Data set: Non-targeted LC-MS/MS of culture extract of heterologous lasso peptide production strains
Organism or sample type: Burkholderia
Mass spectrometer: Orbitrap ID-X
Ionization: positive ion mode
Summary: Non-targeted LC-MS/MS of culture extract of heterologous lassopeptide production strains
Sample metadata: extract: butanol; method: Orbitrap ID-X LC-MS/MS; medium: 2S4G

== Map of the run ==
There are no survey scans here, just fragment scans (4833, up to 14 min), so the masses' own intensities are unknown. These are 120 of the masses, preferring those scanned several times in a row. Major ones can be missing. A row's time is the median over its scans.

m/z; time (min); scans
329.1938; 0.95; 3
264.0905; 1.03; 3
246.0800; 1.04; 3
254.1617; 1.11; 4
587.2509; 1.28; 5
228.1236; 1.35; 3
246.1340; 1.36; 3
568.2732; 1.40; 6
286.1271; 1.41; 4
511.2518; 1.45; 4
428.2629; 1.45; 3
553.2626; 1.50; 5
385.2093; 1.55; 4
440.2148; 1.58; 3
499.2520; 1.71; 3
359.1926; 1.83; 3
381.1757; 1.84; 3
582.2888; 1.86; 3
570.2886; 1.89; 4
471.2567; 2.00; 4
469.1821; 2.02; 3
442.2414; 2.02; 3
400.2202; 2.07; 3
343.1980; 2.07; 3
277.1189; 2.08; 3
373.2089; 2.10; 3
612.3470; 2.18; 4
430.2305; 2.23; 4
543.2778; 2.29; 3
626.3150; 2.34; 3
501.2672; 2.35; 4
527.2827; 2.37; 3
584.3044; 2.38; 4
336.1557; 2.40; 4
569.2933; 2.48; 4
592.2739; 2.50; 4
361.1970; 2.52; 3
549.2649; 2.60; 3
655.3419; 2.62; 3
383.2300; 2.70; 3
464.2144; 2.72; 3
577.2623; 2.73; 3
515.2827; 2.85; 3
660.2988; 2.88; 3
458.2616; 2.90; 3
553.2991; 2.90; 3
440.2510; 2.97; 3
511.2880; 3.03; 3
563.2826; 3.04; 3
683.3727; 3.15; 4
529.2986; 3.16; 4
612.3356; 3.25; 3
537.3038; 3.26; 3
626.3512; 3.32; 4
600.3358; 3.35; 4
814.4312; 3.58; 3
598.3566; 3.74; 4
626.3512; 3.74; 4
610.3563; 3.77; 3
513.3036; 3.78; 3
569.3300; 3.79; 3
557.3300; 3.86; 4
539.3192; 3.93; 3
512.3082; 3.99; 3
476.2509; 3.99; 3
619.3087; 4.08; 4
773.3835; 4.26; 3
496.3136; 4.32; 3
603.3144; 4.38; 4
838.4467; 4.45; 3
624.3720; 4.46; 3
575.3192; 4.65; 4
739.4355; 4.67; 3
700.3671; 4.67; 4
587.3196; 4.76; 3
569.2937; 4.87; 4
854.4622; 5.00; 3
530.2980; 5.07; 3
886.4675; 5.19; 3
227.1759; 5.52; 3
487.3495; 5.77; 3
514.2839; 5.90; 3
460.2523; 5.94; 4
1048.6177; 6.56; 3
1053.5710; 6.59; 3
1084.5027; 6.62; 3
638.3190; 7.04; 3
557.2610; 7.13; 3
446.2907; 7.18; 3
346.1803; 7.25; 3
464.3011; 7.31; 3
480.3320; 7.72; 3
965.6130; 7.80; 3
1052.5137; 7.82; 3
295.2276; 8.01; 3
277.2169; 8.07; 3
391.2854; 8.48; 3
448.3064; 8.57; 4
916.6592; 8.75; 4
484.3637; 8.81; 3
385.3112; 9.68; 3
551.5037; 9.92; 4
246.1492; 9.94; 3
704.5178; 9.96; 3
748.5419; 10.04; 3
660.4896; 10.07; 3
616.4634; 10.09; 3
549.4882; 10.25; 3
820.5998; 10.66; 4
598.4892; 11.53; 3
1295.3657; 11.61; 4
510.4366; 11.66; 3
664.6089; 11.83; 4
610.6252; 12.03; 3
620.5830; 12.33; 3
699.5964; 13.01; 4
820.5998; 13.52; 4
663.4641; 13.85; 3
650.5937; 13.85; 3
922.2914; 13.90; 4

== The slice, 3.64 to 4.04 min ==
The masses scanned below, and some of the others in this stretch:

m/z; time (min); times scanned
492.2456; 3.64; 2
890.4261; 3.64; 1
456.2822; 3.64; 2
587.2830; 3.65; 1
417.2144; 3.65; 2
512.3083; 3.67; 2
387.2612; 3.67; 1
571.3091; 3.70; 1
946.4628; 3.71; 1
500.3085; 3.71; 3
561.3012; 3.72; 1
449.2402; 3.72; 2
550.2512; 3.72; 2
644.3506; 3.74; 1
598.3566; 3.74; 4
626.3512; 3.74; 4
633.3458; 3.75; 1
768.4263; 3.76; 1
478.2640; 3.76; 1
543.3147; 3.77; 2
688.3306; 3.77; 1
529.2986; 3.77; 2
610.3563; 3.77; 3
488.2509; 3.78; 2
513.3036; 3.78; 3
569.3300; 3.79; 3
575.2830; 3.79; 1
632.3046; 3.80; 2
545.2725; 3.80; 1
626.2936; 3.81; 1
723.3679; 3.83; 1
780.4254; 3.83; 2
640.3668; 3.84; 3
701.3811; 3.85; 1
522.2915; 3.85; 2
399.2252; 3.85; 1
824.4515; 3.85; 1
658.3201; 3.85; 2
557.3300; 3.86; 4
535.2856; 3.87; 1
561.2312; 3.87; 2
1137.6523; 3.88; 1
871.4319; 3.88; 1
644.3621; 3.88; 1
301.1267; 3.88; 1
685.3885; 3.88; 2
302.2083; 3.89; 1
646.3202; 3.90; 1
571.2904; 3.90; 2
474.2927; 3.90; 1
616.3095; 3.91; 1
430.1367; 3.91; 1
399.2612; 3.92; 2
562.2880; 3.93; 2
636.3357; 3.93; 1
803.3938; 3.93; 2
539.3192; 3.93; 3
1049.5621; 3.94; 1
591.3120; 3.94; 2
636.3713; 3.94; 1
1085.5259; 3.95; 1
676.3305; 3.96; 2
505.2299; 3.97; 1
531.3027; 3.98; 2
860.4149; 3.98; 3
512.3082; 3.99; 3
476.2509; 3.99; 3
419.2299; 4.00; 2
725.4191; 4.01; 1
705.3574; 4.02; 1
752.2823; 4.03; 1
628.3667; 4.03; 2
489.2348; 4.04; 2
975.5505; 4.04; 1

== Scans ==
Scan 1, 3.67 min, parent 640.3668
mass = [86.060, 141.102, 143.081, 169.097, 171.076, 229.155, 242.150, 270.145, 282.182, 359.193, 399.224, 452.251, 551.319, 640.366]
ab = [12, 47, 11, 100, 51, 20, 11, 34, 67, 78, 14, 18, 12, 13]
Ion C29H50N7O9+, likely [M+H]+ of C29H49N7O9; structure open.
Assigned peaks:
86.060 C4H8NO+
141.102 C7H13N2O+
143.081 C6H11N2O2+
169.097 C8H13N2O2+
171.076 C7H11N2O3+
229.155 C11H21N2O3+
242.150 C11H20N3O3+
270.145 C12H20N3O4+
282.182 C14H24N3O3+
359.193 C15H27N4O6+
399.224 C18H31N4O6+
452.251 C21H34N5O6+
551.319 C26H43N6O7+ (C3H7NO2 lost)
640.366 precursor

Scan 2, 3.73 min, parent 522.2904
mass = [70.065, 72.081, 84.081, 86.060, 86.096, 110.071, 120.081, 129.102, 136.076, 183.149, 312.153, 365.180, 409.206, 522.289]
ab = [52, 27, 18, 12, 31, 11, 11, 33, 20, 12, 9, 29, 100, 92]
Ion C23H41N5NaO7+, likely [M+Na]+ of C23H41N5O7; structure open. This ion alone may not settle the call.
Assigned peaks:
70.065 C4H8N+
72.081 C4H10N+
84.081 C5H10N+
86.060 C4H8NO+
86.096 C5H12N+
110.071 C5H8N3+
120.081 C8H10N+
129.102 C6H13N2O+
136.076 C8H10NO+
183.149 C10H19N2O+
312.153 C12H23N3NaO5+
365.180 C15H26N4NaO5+
409.206 C17H30N4NaO6+
522.289 precursor

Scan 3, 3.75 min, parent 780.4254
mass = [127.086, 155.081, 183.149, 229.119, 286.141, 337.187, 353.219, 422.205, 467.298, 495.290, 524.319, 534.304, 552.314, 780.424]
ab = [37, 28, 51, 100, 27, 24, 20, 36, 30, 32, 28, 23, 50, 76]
Unknown.

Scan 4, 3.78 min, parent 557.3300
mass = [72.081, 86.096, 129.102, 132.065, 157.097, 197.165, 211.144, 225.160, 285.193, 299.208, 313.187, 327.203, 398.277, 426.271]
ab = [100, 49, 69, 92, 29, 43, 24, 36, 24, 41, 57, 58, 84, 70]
Ion C25H45N6O8+, likely [M+H]+ of C25H44N6O8; structure open.
Assigned peaks:
72.081 C4H10N+
86.096 C5H12N+
129.102 C6H13N2O+
132.065 C5H10NO3+
157.097 C7H13N2O2+
197.165 C11H21N2O+
211.144 C11H19N2O2+
225.160 C12H21N2O2+
285.193 C13H25N4O3+
299.208 C14H27N4O3+
426.271 C20H36N5O5+

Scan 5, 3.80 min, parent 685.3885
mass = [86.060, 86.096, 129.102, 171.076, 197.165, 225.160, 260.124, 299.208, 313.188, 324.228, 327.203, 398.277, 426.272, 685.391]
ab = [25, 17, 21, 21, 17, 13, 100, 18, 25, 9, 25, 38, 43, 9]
Tentative composition C30H53N8O10+. This ion alone may not settle the call.
Assigned peaks:
86.060 C4H8NO+
86.096 C5H12N+
129.102 C6H13N2O+
171.076 C7H11N2O3+
197.165 C11H21N2O+
225.160 C12H21N2O2+
260.124 C10H18N3O5+
299.208 C14H27N4O3+
324.228 C17H30N3O3+
398.277 C19H36N5O4+
426.272 C20H36N5O5+
685.391 precursor

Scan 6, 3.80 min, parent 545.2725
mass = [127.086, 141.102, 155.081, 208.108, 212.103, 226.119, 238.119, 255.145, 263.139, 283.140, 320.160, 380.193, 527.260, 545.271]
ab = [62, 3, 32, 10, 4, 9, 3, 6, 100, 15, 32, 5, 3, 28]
Ion C26H37N6O7+, likely [M+H]+ of C26H36N6O7; structure open.
Assigned peaks:
127.086 C6H11N2O+
155.081 C7H11N2O2+
208.108 C10H14N3O2+
212.103 C9H14N3O3+
226.119 C10H16N3O3+
255.145 C11H19N4O3+
263.139 C14H19N2O3+
283.140 C12H19N4O4+
320.160 C16H22N3O4+
380.193 C17H26N5O5+
545.271 precursor
Structure candidates for C26H36N6O7 [M+H]+, most likely first:
CC(NC(=O)C1CCCN1C(=O)CN)C(=O)NCC(=O)N1CCCC1C(=O)NC(Cc1ccccc1)C(=O)O (in silico) (19%)
not listed (81%)

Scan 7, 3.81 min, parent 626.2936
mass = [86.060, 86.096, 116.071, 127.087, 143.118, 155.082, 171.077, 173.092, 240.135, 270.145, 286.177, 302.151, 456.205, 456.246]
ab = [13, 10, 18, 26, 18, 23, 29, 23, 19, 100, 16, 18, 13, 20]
Fragments with one fitting formula: 173.092 C7H13N2O3+, 171.077 C7H11N2O3+, 155.082 C7H11N2O2+, 143.118 C7H15N2O+, 127.087 C6H11N2O+, 116.071 C5H10NO2+, 86.096 C5H12N+, 86.060 C4H8NO+.

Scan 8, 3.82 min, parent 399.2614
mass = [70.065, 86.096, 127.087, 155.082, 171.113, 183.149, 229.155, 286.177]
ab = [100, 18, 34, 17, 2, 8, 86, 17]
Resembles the [M+H]+ spectrum of diprotin A (CCC(C)C(N)C(=O)N1CCCC1C(=O)NC(C(=O)O)C(C)CC, m/z 342.2387); the precursor differs by +C2H3NO. Ion C19H35N4O5+, neutral C19H34N4O5. The link is tentative.
Assigned peaks:
70.065 C4H8N+
86.096 C5H12N+
127.087 C6H11N2O+
155.082 C7H11N2O2+
183.149 C10H19N2O+
229.155 C11H21N2O3+
286.177 C13H24N3O4+

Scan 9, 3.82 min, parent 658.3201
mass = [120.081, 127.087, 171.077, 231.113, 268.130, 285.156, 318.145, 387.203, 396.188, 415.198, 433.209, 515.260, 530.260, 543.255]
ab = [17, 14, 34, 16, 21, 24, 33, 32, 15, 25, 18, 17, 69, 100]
Ion C31H44N7O9+, likely [M+H]+ of C31H43N7O9; structure open.
Assigned peaks:
120.081 C8H10N+
127.087 C6H11N2O+
171.077 C7H11N2O3+
231.113 C13H15N2O2+
285.156 C12H21N4O4+
387.203 C20H27N4O4+
396.188 C17H26N5O6+
433.209 C21H29N4O6+
515.260 C25H35N6O6+
530.260 C26H36N5O7+
543.255 C26H35N6O7+

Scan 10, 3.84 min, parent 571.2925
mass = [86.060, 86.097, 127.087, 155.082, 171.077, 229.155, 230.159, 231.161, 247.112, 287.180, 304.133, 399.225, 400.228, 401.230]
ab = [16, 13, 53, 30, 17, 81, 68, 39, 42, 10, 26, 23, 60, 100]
Fragments with one fitting formula: 171.077 C7H11N2O3+, 155.082 C7H11N2O2+, 127.087 C6H11N2O+, 86.097 C5H12N+, 86.060 C4H8NO+.

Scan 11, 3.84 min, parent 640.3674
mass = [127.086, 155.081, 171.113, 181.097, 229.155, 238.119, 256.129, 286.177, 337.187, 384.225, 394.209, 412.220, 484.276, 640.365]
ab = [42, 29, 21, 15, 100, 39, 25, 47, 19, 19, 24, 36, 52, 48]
Ion C29H50N7O9+, likely [M+H]+ of C29H49N7O9; structure open. This scan alone may not settle the call.
Assigned peaks:
127.086 C6H11N2O+
155.081 C7H11N2O2+
171.113 C8H15N2O2+
181.097 C9H13N2O2+
229.155 C11H21N2O3+
238.119 C11H16N3O3+
256.129 C11H18N3O4+
384.225 C17H30N5O5+
394.209 C18H28N5O5+
412.220 C18H30N5O6+
484.276 C22H38N5O7+
640.365 precursor

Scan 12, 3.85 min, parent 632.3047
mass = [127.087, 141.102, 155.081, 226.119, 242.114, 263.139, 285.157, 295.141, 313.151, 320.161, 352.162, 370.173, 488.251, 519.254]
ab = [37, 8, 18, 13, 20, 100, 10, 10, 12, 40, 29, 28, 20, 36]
Fragments with one fitting formula: 155.081 C7H11N2O2+, 141.102 C7H13N2O+, 127.087 C6H11N2O+.

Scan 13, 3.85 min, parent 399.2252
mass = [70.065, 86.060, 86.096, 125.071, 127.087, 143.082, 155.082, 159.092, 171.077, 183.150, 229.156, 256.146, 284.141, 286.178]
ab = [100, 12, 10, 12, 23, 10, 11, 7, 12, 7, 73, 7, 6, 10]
Ion C18H31N4O6+, likely [M+H]+ of C18H30N4O6; structure open.
Assigned peaks:
70.065 C4H8N+
86.060 C4H8NO+
86.096 C5H12N+
125.071 C6H9N2O+
127.087 C6H11N2O+
143.082 C6H11N2O2+
155.082 C7H11N2O2+
159.092 C10H11N2+
171.077 C7H11N2O3+
183.150 C10H19N2O+
229.156 C11H21N2O3+

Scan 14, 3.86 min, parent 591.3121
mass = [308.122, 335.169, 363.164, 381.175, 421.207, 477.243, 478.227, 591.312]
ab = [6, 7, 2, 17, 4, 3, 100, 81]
Ion C26H44N6NaO8+, likely [M+Na]+ of C26H44N6O8; structure open. This ion alone may not settle the call.
Assigned peaks:
308.122 C12H19N3NaO5+
381.175 C15H26N4NaO6+
478.227 C20H33N5NaO7+
591.312 precursor

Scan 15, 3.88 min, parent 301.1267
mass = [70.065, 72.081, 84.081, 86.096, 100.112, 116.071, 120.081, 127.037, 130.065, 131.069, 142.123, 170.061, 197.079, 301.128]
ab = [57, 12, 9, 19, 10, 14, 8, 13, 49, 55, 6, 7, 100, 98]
Fragments with one fitting formula: 142.123 C8H16NO+, 130.065 C9H8N+, 120.081 C8H10N+, 116.071 C5H10NO2+, 100.112 C6H14N+, 86.096 C5H12N+, 84.081 C5H10N+, 72.081 C4H10N+, 70.065 C4H8N+.

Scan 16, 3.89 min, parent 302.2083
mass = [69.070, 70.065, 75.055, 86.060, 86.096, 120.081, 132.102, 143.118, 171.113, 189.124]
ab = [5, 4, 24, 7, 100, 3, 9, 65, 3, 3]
Ion C14H28N3O4+, likely [M+H]+ of C14H27N3O4; structure open.
Assigned peaks:
69.070 C5H9+
75.055 C2H7N2O+
86.060 C4H8NO+
86.096 C5H12N+
132.102 C6H14NO2+
143.118 C7H15N2O+
Structure candidates for C14H27N3O4 [M+H]+, most likely first:
Gly-Ile-Ile, CCC(C)C(NC(=O)C(NC(=O)CN)C(C)CC)C(=O)O (17%)
Gly-Leu-Ile, CCC(C)C(NC(=O)C(CC(C)C)NC(=O)CN)C(=O)O (5%)
Gly-Ile-Leu, CCC(C)C(NC(=O)CN)C(=O)NC(CC(C)C)C(=O)O (4%)
not listed (74%)

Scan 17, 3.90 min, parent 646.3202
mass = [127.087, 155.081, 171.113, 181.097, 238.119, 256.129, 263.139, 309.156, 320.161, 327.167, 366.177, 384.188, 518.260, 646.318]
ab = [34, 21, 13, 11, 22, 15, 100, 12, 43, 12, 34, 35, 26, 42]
Ion C30H44N7O9+, likely [M+H]+ of C30H43N7O9; structure open.
Assigned peaks:
127.087 C6H11N2O+
155.081 C7H11N2O2+
171.113 C8H15N2O2+
181.097 C9H13N2O2+
238.119 C11H16N3O3+
256.129 C11H18N3O4+
263.139 C14H19N2O3+
309.156 C14H21N4O4+
327.167 C14H23N4O5+
384.188 C16H26N5O6+
518.260 C25H36N5O7+
646.318 precursor
Structure candidates for C30H43N7O9 [M+H]+, most likely first:
CC(N)C(=O)NCC(=O)N1CCCC1C(=O)NC(C(=O)NCC(=O)N1CCCC1C(=O)NC(Cc1ccccc1)C(=O)O)C(C)O (in silico) (11%)
not listed (89%)

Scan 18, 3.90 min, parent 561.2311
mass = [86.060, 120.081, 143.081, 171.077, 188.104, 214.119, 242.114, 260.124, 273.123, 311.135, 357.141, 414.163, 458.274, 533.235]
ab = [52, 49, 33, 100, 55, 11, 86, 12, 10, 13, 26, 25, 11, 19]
Ion C25H33N6O9+, likely [M+H]+ of C25H32N6O9; structure open.
Assigned peaks:
86.060 C4H8NO+
120.081 C8H10N+
143.081 C6H11N2O2+
171.077 C7H11N2O3+
214.119 C9H16N3O3+
242.114 C10H16N3O4+
260.124 C10H18N3O5+
273.123 C15H17N2O3+
311.135 C13H19N4O5+
357.141 C14H21N4O7+
414.163 C16H24N5O8+
533.235 C24H33N6O8+ (CO lost)
Structure candidates for C25H32N6O9 [M+H]+, most likely first:
CC1NC(=O)CNC(=O)C2CC(O)CN2C(=O)C(Cc2ccccc2)NC(=O)CNC(=O)C(CC(=O)O)NC1=O (in silico) (22%)
not listed (78%)

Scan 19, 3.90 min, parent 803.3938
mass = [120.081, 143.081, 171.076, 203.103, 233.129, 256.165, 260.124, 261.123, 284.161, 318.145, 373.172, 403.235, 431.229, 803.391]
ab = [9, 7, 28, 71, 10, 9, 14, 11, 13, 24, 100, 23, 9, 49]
Fragments with one fitting formula: 171.076 C7H11N2O3+, 143.081 C6H11N2O2+, 120.081 C8H10N+.

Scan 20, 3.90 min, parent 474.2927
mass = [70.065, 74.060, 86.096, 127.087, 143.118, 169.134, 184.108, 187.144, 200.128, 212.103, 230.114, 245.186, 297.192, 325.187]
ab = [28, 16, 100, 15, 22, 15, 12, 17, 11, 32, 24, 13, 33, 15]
Ion C21H40N5O7+, likely [M+H]+ of C21H39N5O7; structure open.
Assigned peaks:
70.065 C4H8N+
74.060 C3H8NO+
86.096 C5H12N+
127.087 C6H11N2O+
143.118 C7H15N2O+
169.134 C9H17N2O+
184.108 C8H14N3O2+
187.144 C9H19N2O2+
200.128 C10H18NO3+
212.103 C9H14N3O3+
230.114 C9H16N3O4+
245.186 C12H25N2O3+
297.192 C14H25N4O3+
325.187 C15H25N4O4+

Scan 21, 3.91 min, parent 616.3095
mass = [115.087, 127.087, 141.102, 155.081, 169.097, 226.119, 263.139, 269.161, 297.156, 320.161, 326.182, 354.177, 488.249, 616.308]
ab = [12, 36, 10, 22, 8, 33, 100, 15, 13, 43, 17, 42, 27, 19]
Ion C29H42N7O8+, likely [M+H]+ of C29H41N7O8; structure open.
Assigned peaks:
115.087 C5H11N2O+
127.087 C6H11N2O+
141.102 C7H13N2O+
155.081 C7H11N2O2+
169.097 C8H13N2O2+
226.119 C10H16N3O3+
263.139 C14H19N2O3+
269.161 C12H21N4O3+
297.156 C13H21N4O4+
354.177 C15H24N5O5+
488.249 C24H34N5O6+
616.308 precursor
Structure candidates for C29H41N7O8 [M+H]+, most likely first:
CC(N)C(=O)NCC(=O)N1CCCC1C(=O)NC(C)C(=O)NCC(=O)N1CCCC1C(=O)NC(Cc1ccccc1)C(=O)O (in silico) (11%)
not listed (89%)

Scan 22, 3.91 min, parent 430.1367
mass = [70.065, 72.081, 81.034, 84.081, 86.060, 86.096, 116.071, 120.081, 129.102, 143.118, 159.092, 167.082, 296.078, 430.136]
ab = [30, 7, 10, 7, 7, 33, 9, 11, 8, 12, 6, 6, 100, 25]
[M+H]+ of C19H19N5O7; best candidate, uncertain: O=c1[nH]c(=O)c2nc(-c3c[nH]c4ccccc34)c(=O)n(CC(O)C(O)C(O)CO)c2[nH]1. Likely class: Pteridines and derivatives.
Assigned peaks:
70.065 C4H8N+
72.081 C4H10N+
81.034 C5H5O+
84.081 C5H10N+
86.060 C4H8NO+
86.096 C5H12N+
116.071 C5H10NO2+
120.081 C8H10N+
129.102 C6H13N2O+
159.092 C10H11N2+
167.082 C8H11N2O2+
296.078 C14H10N5O3+
430.136 precursor
Structure candidates for C19H19N5O7 [M+H]+, most likely first:
O=c1[nH]c(=O)c2nc(-c3c[nH]c4ccccc34)c(=O)n(CC(O)C(O)C(O)CO)c2[nH]1 (52%)
not listed (48%)

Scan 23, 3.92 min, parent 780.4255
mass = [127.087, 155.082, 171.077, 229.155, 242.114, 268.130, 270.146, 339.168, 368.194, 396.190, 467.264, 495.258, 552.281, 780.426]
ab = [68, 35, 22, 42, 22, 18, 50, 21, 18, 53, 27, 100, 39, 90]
Fragments with one fitting formula: 171.077 C7H11N2O3+, 155.082 C7H11N2O2+, 127.087 C6H11N2O+.

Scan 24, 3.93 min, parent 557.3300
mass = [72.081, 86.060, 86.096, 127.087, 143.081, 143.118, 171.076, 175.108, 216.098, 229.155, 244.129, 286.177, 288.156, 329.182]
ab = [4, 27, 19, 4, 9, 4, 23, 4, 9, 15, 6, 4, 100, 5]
Ion C25H45N6O8+, likely [M+H]+ of C25H44N6O8; structure open.
Assigned peaks:
72.081 C4H10N+
86.060 C4H8NO+
86.096 C5H12N+
143.081 C6H11N2O2+
171.076 C7H11N2O3+
175.108 C7H15N2O3+
216.098 C8H14N3O4+
229.155 C11H21N2O3+
244.129 C10H18N3O4+
288.156 C12H22N3O5+
329.182 C14H25N4O5+

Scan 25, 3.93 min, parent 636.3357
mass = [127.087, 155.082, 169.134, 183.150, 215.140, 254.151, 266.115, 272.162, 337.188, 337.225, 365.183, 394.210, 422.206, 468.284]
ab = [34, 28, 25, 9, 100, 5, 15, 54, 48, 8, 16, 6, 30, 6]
Ion C29H46N7O9+, likely [M+H]+ of C29H45N7O9; structure open.
Assigned peaks:
127.087 C6H11N2O+
155.082 C7H11N2O2+
169.134 C9H17N2O+
183.150 C10H19N2O+
215.140 C10H19N2O3+
254.151 C12H20N3O3+
337.188 C16H25N4O4+
365.183 C17H25N4O5+
422.206 C21H30N2O7+•
Structure candidates for C29H45N7O9 [M+H]+, most likely first:
CC(C)C(NC(=O)C1CCCN1C(=O)CNC(=O)C(NC(=O)C1CCCN1C(=O)CNC(=O)C1CCC(=O)N1)C(C)C)C(=O)O (in silico) (15%)
not listed (85%)

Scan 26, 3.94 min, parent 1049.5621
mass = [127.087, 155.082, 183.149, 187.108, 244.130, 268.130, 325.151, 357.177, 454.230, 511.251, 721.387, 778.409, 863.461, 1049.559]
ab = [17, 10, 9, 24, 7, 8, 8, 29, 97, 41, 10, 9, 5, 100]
Fragments with one fitting formula: 155.082 C7H11N2O2+, 127.087 C6H11N2O+.

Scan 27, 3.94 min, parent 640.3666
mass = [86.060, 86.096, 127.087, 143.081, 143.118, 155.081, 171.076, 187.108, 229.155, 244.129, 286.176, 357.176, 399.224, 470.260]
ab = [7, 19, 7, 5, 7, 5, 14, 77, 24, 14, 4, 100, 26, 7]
Ion C29H50N7O9+, likely [M+H]+ of C29H49N7O9; structure open. This scan alone may not settle the call.
Assigned peaks:
86.060 C4H8NO+
86.096 C5H12N+
127.087 C6H11N2O+
143.081 C6H11N2O2+
143.118 C7H15N2O+
155.081 C7H11N2O2+
171.076 C7H11N2O3+
187.108 C8H15N2O3+
229.155 C11H21N2O3+
244.129 C10H18N3O4+
357.176 C15H25N4O6+
399.224 C18H31N4O6+
470.260 C21H36N5O7+

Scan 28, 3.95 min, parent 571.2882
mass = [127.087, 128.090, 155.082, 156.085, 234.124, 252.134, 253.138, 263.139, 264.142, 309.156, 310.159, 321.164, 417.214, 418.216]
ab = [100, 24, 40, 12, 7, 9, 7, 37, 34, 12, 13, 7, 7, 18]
Ion C28H39N6O7+, likely [M+H]+ of C28H38N6O7; structure open.
Assigned peaks:
127.087 C6H11N2O+
155.082 C7H11N2O2+
234.124 C12H16N3O2+
252.134 C12H18N3O3+
263.139 C14H19N2O3+
309.156 C14H21N4O4+
310.159 C23H20N+
417.214 C21H29N4O5+
418.216 C16H30N6O7+•
Structure candidates for C28H38N6O7 [M+H]+, most likely first:
NCC(=O)N1CCCC1C(=O)N1CCCC1C(=O)NCC(=O)N1CCCC1C(=O)NC(Cc1ccccc1)C(=O)O (in silico) (11%)
not listed (89%)

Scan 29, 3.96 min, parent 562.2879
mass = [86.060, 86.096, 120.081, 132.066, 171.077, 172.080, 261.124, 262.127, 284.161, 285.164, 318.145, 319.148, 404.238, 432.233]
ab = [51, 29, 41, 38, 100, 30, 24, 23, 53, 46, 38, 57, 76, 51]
Ion C27H40N5O8+, likely [M+H]+ of C27H39N5O8; structure open.
Assigned peaks:
86.060 C4H8NO+
86.096 C5H12N+
120.081 C8H10N+
132.066 C5H10NO3+
171.077 C7H11N2O3+
261.124 C14H17N2O3+
284.161 C13H22N3O4+
285.164 C22H21+
318.145 C16H20N3O4+
319.148 C11H21N5O6+•
404.238 C18H34N3O7+
432.233 C19H34N3O8+

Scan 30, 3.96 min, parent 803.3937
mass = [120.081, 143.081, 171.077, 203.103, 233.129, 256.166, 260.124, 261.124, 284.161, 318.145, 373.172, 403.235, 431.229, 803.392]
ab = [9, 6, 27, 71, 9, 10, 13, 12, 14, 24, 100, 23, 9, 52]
Fragments with one fitting formula: 171.077 C7H11N2O3+, 143.081 C6H11N2O2+, 120.081 C8H10N+.

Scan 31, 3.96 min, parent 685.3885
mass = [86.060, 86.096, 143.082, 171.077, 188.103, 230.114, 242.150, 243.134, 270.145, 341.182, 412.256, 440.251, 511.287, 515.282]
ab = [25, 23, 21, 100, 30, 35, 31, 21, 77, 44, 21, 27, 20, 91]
Ion C30H53N8O10+, likely [M+H]+ of C30H52N8O10; structure open.
Assigned peaks:
86.060 C4H8NO+
86.096 C5H12N+
143.082 C6H11N2O2+
171.077 C7H11N2O3+
188.103 C7H14N3O3+
230.114 C9H16N3O4+
242.150 C11H20N3O3+
412.256 C19H34N5O5+
511.287 C23H39N6O7+
515.282 C22H39N6O8+

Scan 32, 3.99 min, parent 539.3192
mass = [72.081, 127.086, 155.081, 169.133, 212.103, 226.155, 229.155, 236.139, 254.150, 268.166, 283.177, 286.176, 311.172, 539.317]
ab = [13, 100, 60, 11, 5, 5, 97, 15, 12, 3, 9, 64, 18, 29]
This mass peaks at the same time as that of scan 4, and the two masses fit one molecule, C25H44N6O8, as [M+H]+ there and [M+H-H2O]+ here. The ion is then C25H43N6O7+.
Assigned peaks:
72.081 C4H10N+
127.086 C6H11N2O+
155.081 C7H11N2O2+
169.133 C9H17N2O+
212.103 C9H14N3O3+
226.155 C11H20N3O2+
229.155 C11H21N2O3+
236.139 C12H18N3O2+
254.150 C12H20N3O3+
283.177 C13H23N4O3+
286.176 C13H24N3O4+
311.172 C14H23N4O4+
539.317 precursor

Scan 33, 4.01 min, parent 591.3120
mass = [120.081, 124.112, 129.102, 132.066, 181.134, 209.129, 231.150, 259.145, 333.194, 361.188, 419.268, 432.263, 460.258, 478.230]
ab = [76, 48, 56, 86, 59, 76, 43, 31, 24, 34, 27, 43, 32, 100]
Fragments with one fitting formula: 132.066 C5H10NO3+, 129.102 C6H13N2O+, 124.112 C8H14N+, 120.081 C8H10N+. Candidate ion formulas, none certain: C26H44N6NaO8+ 0.09.

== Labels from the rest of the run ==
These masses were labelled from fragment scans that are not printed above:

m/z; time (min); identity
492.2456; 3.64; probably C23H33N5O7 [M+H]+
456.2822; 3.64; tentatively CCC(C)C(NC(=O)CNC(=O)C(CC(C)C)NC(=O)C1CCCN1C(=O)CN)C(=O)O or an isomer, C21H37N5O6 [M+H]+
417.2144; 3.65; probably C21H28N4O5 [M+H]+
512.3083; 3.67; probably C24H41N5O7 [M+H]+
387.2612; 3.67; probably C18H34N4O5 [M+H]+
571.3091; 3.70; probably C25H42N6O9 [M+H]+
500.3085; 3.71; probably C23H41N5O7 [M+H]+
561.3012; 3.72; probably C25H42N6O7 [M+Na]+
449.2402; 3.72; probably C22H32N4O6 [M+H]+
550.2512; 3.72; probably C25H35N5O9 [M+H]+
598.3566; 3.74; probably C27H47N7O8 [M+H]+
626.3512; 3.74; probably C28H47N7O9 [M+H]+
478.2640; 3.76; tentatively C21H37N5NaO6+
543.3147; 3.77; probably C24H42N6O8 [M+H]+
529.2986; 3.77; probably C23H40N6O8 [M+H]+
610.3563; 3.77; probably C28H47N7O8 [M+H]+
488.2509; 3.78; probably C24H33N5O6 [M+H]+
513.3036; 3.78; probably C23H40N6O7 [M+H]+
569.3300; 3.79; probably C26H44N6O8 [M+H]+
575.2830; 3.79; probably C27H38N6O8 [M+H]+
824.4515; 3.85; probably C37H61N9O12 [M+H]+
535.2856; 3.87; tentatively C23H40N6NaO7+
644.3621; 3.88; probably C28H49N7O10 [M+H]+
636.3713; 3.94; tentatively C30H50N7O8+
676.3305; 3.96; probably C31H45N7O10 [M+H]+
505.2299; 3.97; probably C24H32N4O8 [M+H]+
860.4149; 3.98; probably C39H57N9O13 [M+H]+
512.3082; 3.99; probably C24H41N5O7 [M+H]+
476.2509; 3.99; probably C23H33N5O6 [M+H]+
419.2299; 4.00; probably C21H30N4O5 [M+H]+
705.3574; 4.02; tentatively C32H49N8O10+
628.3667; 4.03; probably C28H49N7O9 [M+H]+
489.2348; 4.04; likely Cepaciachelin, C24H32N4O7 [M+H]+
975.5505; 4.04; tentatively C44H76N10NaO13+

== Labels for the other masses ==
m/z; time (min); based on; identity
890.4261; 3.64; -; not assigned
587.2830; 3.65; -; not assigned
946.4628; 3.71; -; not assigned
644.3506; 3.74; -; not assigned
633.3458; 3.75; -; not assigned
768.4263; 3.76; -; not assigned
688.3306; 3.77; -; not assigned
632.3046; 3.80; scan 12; not assigned
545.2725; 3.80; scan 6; probably C26H36N6O7 [M+H]+
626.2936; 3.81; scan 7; not assigned
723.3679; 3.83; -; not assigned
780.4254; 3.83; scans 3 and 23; not assigned
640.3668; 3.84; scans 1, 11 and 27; probably C29H49N7O9 [M+H]+
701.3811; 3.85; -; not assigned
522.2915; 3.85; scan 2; probably C23H41N5O7 [M+Na]+
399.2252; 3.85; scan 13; probably C18H30N4O6 [M+H]+
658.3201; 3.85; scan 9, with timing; probably C31H43N7O9 [M+H]+, though it may just be [M+Na]+ of the molecule that gives 636.3357 (C29H45N7O9)
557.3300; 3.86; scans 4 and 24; probably C25H44N6O8 [M+H]+
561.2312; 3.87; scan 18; probably C25H32N6O9 [M+H]+
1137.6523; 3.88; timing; probably [2M+H]+ of the molecule that gives 591.3120 (C26H44N6O8)
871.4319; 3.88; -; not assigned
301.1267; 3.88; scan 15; not assigned
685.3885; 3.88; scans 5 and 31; probably C30H52N8O10 [M+H]+
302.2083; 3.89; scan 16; probably C14H27N3O4 [M+H]+
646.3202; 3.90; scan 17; probably C30H43N7O9 [M+H]+
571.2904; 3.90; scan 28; probably C28H38N6O7 [M+H]+
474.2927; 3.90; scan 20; probably C21H39N5O7 [M+H]+
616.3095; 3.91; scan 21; probably C29H41N7O8 [M+H]+
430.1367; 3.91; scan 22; tentatively O=c1[nH]c(=O)c2nc(-c3c[nH]c4ccccc34)c(=O)n(CC(O)C(O)C(O)CO)c2[nH]1, C19H19N5O7 [M+H]+
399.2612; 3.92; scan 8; probably C19H34N4O5 [M+H]+
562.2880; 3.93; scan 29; probably C27H39N5O8 [M+H]+
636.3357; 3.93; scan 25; probably C29H45N7O9 [M+H]+
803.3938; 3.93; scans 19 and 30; not assigned
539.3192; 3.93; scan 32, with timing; probably [M+H-H2O]+ of the molecule that gives 557.3300 (C25H44N6O8)
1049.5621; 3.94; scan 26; not assigned
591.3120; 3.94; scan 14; probably C26H44N6O8 [M+Na]+
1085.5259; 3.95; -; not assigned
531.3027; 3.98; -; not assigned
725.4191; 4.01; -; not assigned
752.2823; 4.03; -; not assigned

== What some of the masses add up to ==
- At 3.86 min, 2 masses probably come from one molecule, C25H44N6O8: 557.3300 [M+H]+ and 539.3192 [M+H-H2O]+.
- At 3.94 min, 2 masses probably come from one molecule, C26H44N6O8: 591.3120 [M+Na]+ and 1137.6523 [2M+H]+.